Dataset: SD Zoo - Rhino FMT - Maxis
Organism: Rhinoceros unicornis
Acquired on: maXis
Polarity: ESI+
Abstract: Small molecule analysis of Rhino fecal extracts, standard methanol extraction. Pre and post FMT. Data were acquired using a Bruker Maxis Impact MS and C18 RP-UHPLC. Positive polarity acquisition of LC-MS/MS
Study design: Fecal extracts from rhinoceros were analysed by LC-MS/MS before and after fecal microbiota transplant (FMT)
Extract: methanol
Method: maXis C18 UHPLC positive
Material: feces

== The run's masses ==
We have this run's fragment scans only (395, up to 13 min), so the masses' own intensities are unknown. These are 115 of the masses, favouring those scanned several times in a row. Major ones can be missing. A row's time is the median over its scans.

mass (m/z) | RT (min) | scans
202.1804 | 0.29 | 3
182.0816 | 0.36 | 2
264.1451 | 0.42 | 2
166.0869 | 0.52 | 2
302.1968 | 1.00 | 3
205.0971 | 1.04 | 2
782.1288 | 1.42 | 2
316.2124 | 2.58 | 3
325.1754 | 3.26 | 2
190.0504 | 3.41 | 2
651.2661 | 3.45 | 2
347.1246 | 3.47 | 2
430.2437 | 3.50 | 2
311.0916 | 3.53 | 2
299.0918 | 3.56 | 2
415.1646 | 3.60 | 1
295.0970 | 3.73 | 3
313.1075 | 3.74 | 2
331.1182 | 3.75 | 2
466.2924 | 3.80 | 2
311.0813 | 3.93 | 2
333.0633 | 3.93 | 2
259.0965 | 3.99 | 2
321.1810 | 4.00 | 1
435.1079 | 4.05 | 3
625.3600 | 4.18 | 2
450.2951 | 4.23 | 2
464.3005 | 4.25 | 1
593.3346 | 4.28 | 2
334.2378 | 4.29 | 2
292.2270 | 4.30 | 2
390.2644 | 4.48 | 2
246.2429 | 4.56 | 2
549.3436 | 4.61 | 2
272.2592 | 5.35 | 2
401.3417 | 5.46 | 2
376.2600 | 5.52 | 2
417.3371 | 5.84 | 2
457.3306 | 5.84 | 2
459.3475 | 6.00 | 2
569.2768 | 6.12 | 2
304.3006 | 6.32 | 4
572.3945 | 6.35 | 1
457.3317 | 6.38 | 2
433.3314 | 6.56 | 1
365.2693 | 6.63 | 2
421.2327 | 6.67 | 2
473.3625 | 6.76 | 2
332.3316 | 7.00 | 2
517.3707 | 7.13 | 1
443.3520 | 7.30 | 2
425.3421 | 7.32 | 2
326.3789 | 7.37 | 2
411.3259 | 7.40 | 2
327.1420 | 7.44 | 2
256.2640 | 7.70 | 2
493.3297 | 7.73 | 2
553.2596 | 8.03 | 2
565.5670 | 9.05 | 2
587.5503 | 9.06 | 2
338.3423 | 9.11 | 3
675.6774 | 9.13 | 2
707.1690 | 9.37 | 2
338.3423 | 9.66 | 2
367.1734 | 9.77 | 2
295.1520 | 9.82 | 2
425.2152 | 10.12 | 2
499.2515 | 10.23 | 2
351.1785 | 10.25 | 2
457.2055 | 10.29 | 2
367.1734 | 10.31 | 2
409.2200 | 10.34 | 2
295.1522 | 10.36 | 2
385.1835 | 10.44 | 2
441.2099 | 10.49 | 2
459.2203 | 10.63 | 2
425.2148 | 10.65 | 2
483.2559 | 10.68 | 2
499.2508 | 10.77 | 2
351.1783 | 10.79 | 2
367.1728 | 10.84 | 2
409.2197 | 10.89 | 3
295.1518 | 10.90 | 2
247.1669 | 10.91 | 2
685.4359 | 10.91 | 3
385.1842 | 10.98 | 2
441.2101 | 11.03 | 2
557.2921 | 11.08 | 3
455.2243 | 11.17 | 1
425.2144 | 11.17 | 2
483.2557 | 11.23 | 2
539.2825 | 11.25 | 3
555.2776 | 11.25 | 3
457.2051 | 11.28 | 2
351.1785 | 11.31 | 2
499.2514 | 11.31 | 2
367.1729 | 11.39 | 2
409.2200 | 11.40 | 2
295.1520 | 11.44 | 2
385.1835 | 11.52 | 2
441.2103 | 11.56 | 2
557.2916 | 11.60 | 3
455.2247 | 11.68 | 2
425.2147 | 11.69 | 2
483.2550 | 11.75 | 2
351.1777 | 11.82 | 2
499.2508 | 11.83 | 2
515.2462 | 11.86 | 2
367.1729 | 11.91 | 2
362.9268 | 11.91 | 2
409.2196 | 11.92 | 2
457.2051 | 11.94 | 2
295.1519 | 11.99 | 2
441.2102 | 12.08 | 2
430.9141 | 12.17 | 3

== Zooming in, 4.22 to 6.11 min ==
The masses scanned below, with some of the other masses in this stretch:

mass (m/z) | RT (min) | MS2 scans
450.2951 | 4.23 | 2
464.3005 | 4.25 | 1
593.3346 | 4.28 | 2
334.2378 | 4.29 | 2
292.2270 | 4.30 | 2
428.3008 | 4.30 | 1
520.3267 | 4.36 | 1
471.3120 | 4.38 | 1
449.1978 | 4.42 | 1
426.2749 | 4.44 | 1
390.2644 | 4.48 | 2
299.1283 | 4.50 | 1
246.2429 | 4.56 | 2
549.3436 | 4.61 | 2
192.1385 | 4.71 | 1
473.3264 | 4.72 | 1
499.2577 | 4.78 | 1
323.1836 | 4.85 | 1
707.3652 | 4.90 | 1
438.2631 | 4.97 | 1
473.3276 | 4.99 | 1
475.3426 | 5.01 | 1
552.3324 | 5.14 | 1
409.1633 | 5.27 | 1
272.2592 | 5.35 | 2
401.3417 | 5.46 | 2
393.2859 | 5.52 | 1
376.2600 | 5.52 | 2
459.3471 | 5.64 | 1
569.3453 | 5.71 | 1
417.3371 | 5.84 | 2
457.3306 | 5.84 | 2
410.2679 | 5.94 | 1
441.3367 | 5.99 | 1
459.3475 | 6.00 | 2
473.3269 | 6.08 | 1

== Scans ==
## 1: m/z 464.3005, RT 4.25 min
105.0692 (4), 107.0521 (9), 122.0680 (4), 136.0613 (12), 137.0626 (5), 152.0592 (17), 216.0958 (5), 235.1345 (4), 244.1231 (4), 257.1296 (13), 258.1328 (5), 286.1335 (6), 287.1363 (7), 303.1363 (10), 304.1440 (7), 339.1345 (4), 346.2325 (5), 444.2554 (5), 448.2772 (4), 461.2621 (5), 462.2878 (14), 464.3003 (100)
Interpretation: Unassigned.

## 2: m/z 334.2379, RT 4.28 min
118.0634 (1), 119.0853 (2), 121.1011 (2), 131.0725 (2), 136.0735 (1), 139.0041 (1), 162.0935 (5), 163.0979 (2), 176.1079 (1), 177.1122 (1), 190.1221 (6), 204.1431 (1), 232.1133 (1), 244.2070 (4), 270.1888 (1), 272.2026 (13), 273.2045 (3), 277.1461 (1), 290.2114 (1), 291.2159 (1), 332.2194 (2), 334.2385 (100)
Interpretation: Tentative composition C20H32NO3+.

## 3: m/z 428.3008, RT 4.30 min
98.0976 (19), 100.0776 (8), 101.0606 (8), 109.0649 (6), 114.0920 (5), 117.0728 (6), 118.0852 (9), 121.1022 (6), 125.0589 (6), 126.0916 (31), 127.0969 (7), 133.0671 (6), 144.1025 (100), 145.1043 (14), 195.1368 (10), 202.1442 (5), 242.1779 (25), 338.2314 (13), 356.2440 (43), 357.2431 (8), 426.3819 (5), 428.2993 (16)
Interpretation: Composition C23H42NO6+; not identified further. This scan alone may not settle the call. (p = 0.96).
Assigned peaks:
- 98.0976 C6H12N+
- 101.0606 C5H9O2+
- 109.0649 C7H9O+
- 114.0920 C6H12NO+
- 121.1022 C9H13+
- 126.0916 C7H12NO+
- 144.1025 C7H14NO2+
- 202.1442 C10H20NO3+
- 356.2440 C19H34NO5+
- 357.2431 C23H33O3+
- 428.2993 C23H42NO6+ (precursor)

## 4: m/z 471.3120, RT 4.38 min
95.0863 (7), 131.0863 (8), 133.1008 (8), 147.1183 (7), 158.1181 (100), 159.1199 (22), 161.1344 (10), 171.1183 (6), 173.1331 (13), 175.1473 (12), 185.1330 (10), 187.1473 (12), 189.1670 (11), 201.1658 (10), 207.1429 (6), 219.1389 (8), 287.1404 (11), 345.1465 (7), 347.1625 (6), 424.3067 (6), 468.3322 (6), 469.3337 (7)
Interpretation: Tentative composition C29H43O5+. This spectrum alone may not be enough to confirm it. Some main peaks are unassigned, so the spectrum may be mixed.

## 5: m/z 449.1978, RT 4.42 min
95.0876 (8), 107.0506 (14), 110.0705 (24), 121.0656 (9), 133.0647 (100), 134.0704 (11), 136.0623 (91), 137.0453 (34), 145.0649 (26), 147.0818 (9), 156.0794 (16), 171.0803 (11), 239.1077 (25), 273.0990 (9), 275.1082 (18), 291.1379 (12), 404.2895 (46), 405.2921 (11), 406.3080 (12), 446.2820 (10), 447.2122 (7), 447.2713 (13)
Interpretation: Ion C27H29O6+, likely [M+H]+ of C27H28O6; structure open. This scan alone may not settle the call. (p = 0.80).
Assigned peaks:
- 121.0656 C8H9O+
- 133.0647 C9H9O+
- 137.0453 C4H9O5+
- 145.0649 C10H9O+
- 171.0803 C12H11O+
- 239.1077 C16H15O2+
- 275.1082 C19H15O2+
- 291.1379 C20H19O2+

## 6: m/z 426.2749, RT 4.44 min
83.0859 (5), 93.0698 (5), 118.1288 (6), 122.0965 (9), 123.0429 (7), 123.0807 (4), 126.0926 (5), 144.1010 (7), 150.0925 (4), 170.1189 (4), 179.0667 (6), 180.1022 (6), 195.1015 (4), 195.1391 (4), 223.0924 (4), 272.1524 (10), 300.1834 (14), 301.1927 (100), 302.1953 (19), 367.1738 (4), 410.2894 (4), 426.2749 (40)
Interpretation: Small ions: 122.0965 C8H12N+, 83.0859 C6H11+.

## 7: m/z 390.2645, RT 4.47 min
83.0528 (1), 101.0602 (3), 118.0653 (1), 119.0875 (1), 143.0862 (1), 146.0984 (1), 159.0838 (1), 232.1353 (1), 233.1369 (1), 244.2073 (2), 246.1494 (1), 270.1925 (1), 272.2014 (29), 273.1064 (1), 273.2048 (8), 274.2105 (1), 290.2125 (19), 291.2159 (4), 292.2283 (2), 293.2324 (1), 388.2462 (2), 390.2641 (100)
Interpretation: Ion C23H36NO4+, likely [M+H]+ of C23H35NO4; structure open. (p = 0.79).
Assigned peaks:
- 101.0602 C5H9O2+
- 118.0653 C8H8N+
- 244.2073 C17H26N+
- 246.1494 C15H20NO2+
- 272.2014 C18H26NO+
- 290.2125 C18H28NO2+
- 292.2283 C18H30NO2+
- 390.2641 C23H36NO4+ (precursor)

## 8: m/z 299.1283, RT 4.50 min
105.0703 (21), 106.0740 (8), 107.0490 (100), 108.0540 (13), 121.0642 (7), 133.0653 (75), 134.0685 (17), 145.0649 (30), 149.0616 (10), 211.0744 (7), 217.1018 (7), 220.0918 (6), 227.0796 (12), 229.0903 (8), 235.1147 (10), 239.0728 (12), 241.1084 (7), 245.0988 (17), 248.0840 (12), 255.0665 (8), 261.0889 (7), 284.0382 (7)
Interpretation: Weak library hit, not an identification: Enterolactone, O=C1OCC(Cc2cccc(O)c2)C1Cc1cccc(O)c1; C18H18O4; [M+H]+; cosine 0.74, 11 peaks. Tentative formulas, best first: C18H19O4+ 0.88. If right, neutral C18H18O4, [M+H]+. If C18H19O4+: assigned product ions: 255.0665 C15H11O4+, 217.1018 C17H13+, 145.0649 C10H9O+, 133.0653 C9H9O+, 121.0642 C8H9O+, 107.0490 C7H7O+, 105.0703 C8H9+.

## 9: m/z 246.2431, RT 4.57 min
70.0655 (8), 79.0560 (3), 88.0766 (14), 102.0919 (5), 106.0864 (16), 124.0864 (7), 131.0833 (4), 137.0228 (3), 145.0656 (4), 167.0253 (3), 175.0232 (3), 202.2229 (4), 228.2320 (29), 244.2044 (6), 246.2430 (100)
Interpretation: Composition C14H32NO2+; not identified further. This scan alone may not settle the call. (p = 0.98).
Assigned peaks:
- 228.2320 C14H30NO+
- 246.2430 C14H32NO2+ (precursor)

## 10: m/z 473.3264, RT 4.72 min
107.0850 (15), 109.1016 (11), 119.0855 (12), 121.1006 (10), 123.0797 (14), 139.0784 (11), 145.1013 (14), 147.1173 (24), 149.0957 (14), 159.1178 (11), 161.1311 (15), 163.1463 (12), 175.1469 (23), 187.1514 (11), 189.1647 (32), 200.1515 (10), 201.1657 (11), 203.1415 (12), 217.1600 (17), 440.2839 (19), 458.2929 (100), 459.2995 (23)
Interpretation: Tentative composition C29H45O5+. This scan alone may not settle the call.

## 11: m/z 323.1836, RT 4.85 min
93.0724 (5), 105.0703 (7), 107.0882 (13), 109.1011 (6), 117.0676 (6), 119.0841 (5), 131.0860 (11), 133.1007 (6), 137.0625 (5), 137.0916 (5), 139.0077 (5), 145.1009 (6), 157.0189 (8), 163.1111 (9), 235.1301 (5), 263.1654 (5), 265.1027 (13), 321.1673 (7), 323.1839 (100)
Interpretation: Composition C16H28NaO5+; not identified further. Another ion of the same compound would help confirm this.

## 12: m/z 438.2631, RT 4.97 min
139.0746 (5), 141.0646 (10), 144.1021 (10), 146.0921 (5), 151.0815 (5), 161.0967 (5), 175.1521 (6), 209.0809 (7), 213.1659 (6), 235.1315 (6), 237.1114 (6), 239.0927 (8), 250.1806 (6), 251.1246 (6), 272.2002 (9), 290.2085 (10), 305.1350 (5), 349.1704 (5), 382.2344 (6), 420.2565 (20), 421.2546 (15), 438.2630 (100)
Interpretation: Small ions: 146.0921 C5H12N3O2+, 144.1021 C7H14NO2+.

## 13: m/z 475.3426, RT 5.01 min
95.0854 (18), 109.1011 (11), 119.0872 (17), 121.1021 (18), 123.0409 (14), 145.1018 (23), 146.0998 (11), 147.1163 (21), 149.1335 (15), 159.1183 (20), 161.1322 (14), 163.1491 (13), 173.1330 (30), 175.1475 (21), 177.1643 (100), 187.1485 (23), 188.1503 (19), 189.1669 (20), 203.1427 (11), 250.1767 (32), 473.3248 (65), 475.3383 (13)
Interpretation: Ion C29H47O5+, likely [M+H]+ of C29H46O5; structure open. (p = 0.89).
Assigned peaks:
- 95.0854 C7H11+
- 109.1011 C8H13+
- 121.1021 C9H13+
- 145.1018 C11H13+
- 147.1163 C11H15+
- 149.1335 C11H17+
- 161.1322 C12H17+
- 163.1491 C12H19+
- 173.1330 C13H17+
- 175.1475 C13H19+
- 177.1643 C13H21+
- 187.1485 C14H19+
- 203.1427 C14H19O+
- 475.3383 C29H47O5+ (precursor)

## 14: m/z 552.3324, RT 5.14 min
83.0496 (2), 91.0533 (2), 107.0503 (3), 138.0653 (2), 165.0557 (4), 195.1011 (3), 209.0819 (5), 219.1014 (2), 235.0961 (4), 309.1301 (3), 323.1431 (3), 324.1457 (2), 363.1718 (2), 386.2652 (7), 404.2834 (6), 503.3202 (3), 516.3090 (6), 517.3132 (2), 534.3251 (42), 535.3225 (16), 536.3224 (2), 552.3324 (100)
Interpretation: Tentative composition C33H46NO6+. This scan alone may not settle the call.

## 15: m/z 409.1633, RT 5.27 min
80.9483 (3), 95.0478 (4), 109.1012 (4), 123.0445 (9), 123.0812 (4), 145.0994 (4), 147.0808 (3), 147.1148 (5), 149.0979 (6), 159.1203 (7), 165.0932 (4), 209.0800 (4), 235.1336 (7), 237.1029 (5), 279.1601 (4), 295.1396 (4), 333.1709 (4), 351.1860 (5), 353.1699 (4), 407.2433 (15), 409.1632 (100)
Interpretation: Tentative composition C22H26NaO6+. This scan alone may not settle the call.

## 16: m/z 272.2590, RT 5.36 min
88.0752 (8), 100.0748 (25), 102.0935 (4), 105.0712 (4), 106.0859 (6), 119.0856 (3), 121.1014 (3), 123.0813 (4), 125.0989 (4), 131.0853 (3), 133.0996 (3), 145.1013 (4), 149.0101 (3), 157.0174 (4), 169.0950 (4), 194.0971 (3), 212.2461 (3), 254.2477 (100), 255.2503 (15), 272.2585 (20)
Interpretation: Composition C16H34NO2+; not identified further. This scan alone may not settle the call. (p = 0.98).
Assigned peaks:
- 88.0752 C4H10NO+
- 106.0859 C4H12NO2+
- 123.0813 C8H11O+
- 254.2477 C16H32NO+
- 272.2585 C16H34NO2+ (precursor)

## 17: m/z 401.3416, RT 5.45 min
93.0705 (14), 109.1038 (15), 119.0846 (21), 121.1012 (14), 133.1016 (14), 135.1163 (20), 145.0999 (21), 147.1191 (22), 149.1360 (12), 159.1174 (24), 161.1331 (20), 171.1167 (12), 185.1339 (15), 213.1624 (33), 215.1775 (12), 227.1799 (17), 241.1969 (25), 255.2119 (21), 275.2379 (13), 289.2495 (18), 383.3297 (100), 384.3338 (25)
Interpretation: Composition C27H45O2+; not identified further.

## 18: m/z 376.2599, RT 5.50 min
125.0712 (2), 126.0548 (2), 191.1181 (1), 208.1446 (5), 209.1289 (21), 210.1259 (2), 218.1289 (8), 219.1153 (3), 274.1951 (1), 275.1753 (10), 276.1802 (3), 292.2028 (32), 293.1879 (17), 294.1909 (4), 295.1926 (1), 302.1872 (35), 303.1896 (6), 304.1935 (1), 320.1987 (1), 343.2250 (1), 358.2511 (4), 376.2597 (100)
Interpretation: Likely CC(C)(C)C(=O)Nc1cc(NC(=O)C(C)(C)C)cc(NC(=O)C(C)(C)C)c1 (C21H33N3O3, [M+H]+). (p = 0.70).
Candidates for C21H33N3O3 [M+H]+, with the chance of each:
- CC(C)(C)C(=O)Nc1cc(NC(=O)C(C)(C)C)cc(NC(=O)C(C)(C)C)c1 70%
- something else 30%
Assigned peaks:
- 125.0712 C6H9N2O+
- 126.0548 C6H8NO2+
- 208.1446 C11H18N3O+
- 209.1289 C11H17N2O2+
- 218.1289 C12H16N3O+
- 275.1753 C16H23N2O2+ from *c1cc(NC(=O)C(C)(C)C)cc(NC(=O)C(C)(C)C)c1
- 292.2028 C16H26N3O2+ from *Nc1cc(NC(=O)C(C)(C)C)cc(NC(=O)C(C)(C)C)c1
- 302.1872 C17H24N3O2+
- 358.2511 C21H32N3O2+
- 376.2597 C21H34N3O3+ (precursor)

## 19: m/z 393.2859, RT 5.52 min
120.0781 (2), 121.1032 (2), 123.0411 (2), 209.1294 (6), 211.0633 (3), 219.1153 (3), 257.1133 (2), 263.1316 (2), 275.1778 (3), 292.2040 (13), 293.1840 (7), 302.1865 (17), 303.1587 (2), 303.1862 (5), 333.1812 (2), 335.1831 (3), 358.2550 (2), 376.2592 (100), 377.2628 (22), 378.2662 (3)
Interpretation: Comes out with scan 18, and together they fit one molecule, C21H33N3O3, as [M+H]+ there and [M+NH4]+ here. Tentatively CC(C)(C)C(=O)Nc1cc(NC(=O)C(C)(C)C)cc(NC(=O)C(C)(C)C)c1 (C21H33N3O3, [M+NH4]+). (p = 0.66).
Candidates for C21H33N3O3 [M+NH4]+, with the chance of each:
- CC(C)(C)C(=O)Nc1cc(NC(=O)C(C)(C)C)cc(NC(=O)C(C)(C)C)c1 66%
- N-[3,5-bis(2-methylbutanoylamino)phenyl]-2-methylbutanamide, CCC(C)C(=O)Nc1cc(NC(=O)C(C)CC)cc(NC(=O)C(C)CC)c1 5%
- something else 29%
Assigned peaks:
- 209.1294 C11H17N2O2+
- 292.2040 C18H28O3+•
- 376.2592 C21H34N3O3+

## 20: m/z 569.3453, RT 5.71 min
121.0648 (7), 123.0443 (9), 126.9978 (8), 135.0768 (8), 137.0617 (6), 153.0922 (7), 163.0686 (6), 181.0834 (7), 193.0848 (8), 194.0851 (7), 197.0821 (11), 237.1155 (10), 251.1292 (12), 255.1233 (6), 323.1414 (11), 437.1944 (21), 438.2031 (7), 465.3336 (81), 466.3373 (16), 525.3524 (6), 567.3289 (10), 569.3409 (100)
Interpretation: Small ions: 121.0648 C8H9O+.

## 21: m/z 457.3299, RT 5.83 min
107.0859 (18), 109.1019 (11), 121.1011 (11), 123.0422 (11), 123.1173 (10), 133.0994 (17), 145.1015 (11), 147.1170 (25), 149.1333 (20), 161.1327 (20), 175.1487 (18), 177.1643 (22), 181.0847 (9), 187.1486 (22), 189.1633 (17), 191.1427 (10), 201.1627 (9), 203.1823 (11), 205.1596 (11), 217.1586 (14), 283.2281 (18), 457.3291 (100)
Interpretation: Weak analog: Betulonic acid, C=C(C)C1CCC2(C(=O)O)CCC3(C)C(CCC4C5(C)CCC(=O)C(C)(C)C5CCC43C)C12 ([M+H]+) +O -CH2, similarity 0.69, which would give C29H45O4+. Tentative formulas, best first: C27H46NaO4+ 0.08. Small ions: 161.1327 C12H17+, 149.1333 C11H17+, 147.1170 C11H15+, 145.1015 C11H13+, 123.1173 C9H15+, 121.1011 C9H13+, 109.1019 C8H13+, 107.0859 C8H11+.

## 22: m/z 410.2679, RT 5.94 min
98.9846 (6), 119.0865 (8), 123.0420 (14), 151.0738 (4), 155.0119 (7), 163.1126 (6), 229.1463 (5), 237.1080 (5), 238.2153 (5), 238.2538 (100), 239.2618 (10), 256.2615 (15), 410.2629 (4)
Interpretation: Probably LPE O-14:1, C19H40NO6P, as [M+H]+. (p = 0.85).
Assigned peaks:
- 98.9846 H4O4P+
- 119.0865 C9H11+
- 163.1126 C11H15O+
- 238.2538 C16H32N+
- 410.2629 C19H41NO6P+ (precursor)

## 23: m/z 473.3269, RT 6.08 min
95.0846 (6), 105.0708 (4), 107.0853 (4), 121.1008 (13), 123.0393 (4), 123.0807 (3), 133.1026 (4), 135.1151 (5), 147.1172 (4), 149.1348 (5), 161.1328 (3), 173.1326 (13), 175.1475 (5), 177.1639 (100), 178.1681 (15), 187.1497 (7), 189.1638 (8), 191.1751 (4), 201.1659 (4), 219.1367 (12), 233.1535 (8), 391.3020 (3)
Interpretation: Tentative composition C29H45O5+. (p = 0.59).
Assigned peaks:
- 121.1008 C9H13+
- 173.1326 C13H17+
- 177.1639 C13H21+
- 189.1638 C14H21+
- 233.1535 C15H21O2+

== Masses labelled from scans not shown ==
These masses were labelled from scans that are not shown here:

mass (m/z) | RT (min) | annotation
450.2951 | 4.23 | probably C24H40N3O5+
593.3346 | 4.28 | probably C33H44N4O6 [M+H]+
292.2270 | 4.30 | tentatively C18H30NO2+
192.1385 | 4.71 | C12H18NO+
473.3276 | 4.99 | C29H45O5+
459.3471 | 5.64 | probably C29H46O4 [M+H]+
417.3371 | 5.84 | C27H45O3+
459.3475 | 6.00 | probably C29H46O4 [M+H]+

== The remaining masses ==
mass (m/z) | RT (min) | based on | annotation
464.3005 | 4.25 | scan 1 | unassigned
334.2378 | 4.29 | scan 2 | tentatively C20H32NO3+
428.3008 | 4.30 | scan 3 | probably C23H42NO6+
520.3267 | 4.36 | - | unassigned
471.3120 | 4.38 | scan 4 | tentatively C29H43O5+ (the spectrum may be mixed)
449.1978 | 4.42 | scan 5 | probably C27H28O6 [M+H]+
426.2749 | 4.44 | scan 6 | unassigned
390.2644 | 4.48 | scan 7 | probably C23H35NO4 [M+H]+
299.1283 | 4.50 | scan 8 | unassigned
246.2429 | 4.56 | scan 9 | probably C14H32NO2+
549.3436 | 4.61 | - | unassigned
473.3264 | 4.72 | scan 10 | tentatively C29H45O5+
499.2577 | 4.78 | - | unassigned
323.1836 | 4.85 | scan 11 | probably C16H28NaO5+
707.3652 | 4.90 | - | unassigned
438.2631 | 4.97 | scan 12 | unassigned
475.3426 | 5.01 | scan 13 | probably C29H46O5 [M+H]+
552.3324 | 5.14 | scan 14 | tentatively C33H46NO6+
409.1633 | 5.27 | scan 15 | tentatively C22H26NaO6+
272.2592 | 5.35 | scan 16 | probably C16H34NO2+
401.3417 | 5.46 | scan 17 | probably C27H45O2+
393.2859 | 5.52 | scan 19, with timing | probably [M+NH4]+ of the molecule that gives 376.2600 (C21H33N3O3), usually a lab contaminant
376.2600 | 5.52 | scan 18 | likely CC(C)(C)C(=O)Nc1cc(NC(=O)C(C)(C)C)cc(NC(=O)C(C)(C)C)c1, C21H33N3O3 [M+H]+, usually a lab contaminant
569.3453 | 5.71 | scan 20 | unassigned
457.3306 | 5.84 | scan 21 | unassigned
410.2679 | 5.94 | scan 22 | likely LPE O-14:1, C19H40NO6P [M+H]+
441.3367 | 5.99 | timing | probably [M+H-H2O]+ of the molecule that gives 459.3475 (C29H46O4)
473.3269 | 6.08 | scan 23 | tentatively C29H45O5+

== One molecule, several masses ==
- At 5.52 min, 2 masses probably come from one molecule, likely CC(C)(C)C(=O)Nc1cc(NC(=O)C(C)(C)C)cc(NC(=O)C(C)(C)C)c1 (C21H33N3O3), usually a lab contaminant: 376.2600 [M+H]+ and 393.2859 [M+NH4]+.
- At 6.00 min, 2 masses probably come from one molecule, C29H46O4: 459.3475 [M+H]+ and 441.3367 [M+H-H2O]+.